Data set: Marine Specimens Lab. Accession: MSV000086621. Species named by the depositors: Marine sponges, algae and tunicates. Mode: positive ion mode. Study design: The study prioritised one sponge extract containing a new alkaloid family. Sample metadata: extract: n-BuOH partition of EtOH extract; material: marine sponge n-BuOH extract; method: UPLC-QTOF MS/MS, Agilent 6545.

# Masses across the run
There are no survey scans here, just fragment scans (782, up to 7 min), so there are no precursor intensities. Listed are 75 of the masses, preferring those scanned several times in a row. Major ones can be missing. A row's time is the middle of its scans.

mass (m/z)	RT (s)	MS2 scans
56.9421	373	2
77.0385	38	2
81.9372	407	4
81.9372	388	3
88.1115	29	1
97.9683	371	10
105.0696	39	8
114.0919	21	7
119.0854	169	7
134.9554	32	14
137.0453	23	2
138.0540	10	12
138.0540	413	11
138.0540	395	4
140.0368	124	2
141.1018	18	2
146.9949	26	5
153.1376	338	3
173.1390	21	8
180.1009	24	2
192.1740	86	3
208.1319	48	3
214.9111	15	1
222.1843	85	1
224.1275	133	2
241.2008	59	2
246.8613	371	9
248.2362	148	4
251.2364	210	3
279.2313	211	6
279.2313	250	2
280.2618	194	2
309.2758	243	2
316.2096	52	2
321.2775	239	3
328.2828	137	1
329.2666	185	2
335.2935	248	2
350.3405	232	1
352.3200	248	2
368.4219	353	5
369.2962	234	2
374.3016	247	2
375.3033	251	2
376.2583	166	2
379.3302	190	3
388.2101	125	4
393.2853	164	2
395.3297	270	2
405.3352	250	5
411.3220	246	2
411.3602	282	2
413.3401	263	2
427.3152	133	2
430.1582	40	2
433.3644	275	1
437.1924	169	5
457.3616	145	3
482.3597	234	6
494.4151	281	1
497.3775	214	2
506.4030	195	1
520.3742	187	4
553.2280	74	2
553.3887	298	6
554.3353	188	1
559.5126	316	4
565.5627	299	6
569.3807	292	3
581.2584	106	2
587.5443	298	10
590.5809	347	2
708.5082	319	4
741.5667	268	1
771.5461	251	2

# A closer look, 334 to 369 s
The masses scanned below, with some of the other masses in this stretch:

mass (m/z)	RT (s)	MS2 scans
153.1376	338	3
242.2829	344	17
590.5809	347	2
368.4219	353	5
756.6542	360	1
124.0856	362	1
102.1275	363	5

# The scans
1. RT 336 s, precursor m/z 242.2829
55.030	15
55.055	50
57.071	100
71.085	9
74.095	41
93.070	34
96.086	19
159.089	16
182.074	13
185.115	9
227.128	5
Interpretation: The ion is C16H36N+. (p = 0.99).
Fragment ions:
  55.055: C4H7+
  57.071: C4H9+ loss of C12H27N
  71.085: C5H11+ loss of C11H25N

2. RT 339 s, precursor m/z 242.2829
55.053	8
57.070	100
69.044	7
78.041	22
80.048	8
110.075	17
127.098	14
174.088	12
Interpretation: The ion is C16H36N+. (p = 1.00).
Fragment ions:
  55.053: C4H7+
  57.070: C4H9+ loss of C12H27N

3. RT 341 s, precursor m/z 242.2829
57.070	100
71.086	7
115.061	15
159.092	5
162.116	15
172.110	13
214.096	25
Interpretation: The ion is C16H36N+. (p = 1.00). Class: Organonitrogen compounds.
Fragment ions:
  57.070: C4H9+ loss of C12H27N
  71.086: C5H11+ loss of C11H25N

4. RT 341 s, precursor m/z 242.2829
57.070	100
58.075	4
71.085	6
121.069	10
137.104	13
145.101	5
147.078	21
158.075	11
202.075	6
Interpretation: The ion is C16H36N+. (p = 1.00).
Fragment ions:
  57.070: C4H9+ loss of C12H27N
  71.085: C5H11+ loss of C11H25N

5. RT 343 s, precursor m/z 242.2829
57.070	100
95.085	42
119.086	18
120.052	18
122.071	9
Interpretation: The ion is C16H36N+. (p = 1.00). Class: Organonitrogen compounds.
Fragment ions:
  57.070: C4H9+ loss of C12H27N

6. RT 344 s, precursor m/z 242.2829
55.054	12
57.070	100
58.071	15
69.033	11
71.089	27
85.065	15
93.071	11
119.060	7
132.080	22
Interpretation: The ion is C16H36N+. (p = 1.00).
Fragment ions:
  55.054: C4H7+
  57.070: C4H9+ loss of C12H27N

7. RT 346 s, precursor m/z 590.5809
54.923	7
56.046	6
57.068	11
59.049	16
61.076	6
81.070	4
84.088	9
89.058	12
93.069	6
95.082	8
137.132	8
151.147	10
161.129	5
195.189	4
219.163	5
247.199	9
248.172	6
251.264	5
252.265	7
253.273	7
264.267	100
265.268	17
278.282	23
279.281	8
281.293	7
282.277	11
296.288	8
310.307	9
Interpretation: Probably Cer 39:1;O2, C39H77NO3, as [M+H-H2O]+. This scan alone may not settle the call. (p = 0.82).
Fragment ions:
  59.049: C3H7O+
  81.070: C6H9+
  93.069: C7H9+
  137.132: C10H17+
  151.147: C11H19+
  264.267: C18H34N+
  278.282: C19H36N+
  282.277: C18H36NO+

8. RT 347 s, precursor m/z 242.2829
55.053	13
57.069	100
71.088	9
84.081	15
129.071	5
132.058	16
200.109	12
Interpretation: The ion is C16H36N+. (p = 1.00). Class: Organonitrogen compounds.
Fragment ions:
  55.053: C4H7+
  57.069: C4H9+ loss of C12H27N

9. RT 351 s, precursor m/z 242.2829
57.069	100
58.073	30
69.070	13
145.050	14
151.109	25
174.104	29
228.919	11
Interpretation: The ion is C16H36N+. (p = 1.00).
Fragment ions:
  57.069: C4H9+ loss of C12H27N
  69.070: C5H9+

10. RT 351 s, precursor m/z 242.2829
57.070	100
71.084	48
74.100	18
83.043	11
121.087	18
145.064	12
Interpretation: The ion is C16H36N+. (p = 1.00).
Fragment ions:
  57.070: C4H9+ loss of C12H27N
  71.084: C5H11+ loss of C11H25N

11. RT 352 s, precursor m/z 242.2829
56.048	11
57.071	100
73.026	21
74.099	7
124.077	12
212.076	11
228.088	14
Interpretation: The ion is C16H36N+. (p = 1.00). Class: Organonitrogen compounds.
Fragment ions:
  57.071: C4H9+ loss of C12H27N

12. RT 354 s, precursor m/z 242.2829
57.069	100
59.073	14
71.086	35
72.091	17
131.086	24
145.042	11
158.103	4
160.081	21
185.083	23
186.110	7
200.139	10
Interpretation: The ion is C16H36N+. (p = 0.99).
Fragment ions:
  57.069: C4H9+ loss of C12H27N
  71.086: C5H11+ loss of C11H25N

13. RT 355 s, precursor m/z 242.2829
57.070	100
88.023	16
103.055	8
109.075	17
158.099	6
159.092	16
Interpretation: The ion is C16H36N+. (p = 1.00). Class: Organonitrogen compounds.
Fragment ions:
  57.070: C4H9+ loss of C12H27N

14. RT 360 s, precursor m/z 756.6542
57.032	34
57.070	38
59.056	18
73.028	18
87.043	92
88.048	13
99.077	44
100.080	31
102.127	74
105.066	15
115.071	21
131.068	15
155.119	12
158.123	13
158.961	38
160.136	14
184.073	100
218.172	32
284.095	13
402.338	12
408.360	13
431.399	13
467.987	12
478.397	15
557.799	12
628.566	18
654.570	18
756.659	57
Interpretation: Small ions: 155.119 C8H15N2O+, 102.127 C6H16N+, 87.043 C4H7O2+, 73.028 C3H5O2+, 57.070 C4H9+, 57.032 C3H5O+.

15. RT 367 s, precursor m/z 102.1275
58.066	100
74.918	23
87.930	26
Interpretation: Likely formula C6H15N ([M+H]+, ion C6H16N+). (p = 0.96).
Candidates for C6H15N [M+H]+, with the chance of each:
  Triethylamine, CCN(CC)CC: 0.38
  1,3-Dimethylbutylamine, CC(C)CC(C)N: 0.11
  Dipropylamine, CCCNCCC: 0.10
  N,N-dimethylbutylamine, CCCCN(C)C: 0.06
  not listed: 0.35
Fragment ions:
  58.066: C3H8N+ loss of C3H8

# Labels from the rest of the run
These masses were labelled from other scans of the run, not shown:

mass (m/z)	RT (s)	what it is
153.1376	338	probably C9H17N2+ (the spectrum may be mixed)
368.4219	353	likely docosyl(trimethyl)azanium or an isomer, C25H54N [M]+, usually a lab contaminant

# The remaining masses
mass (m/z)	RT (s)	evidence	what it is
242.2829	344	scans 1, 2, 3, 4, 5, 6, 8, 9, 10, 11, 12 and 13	C16H36N+
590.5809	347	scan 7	likely Cer 39:1;O2, C39H77NO3 [M+H-H2O]+
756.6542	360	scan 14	unassigned
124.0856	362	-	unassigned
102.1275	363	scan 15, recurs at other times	probably C6H15N [M+H]+ (perhaps background, or a peak's tail)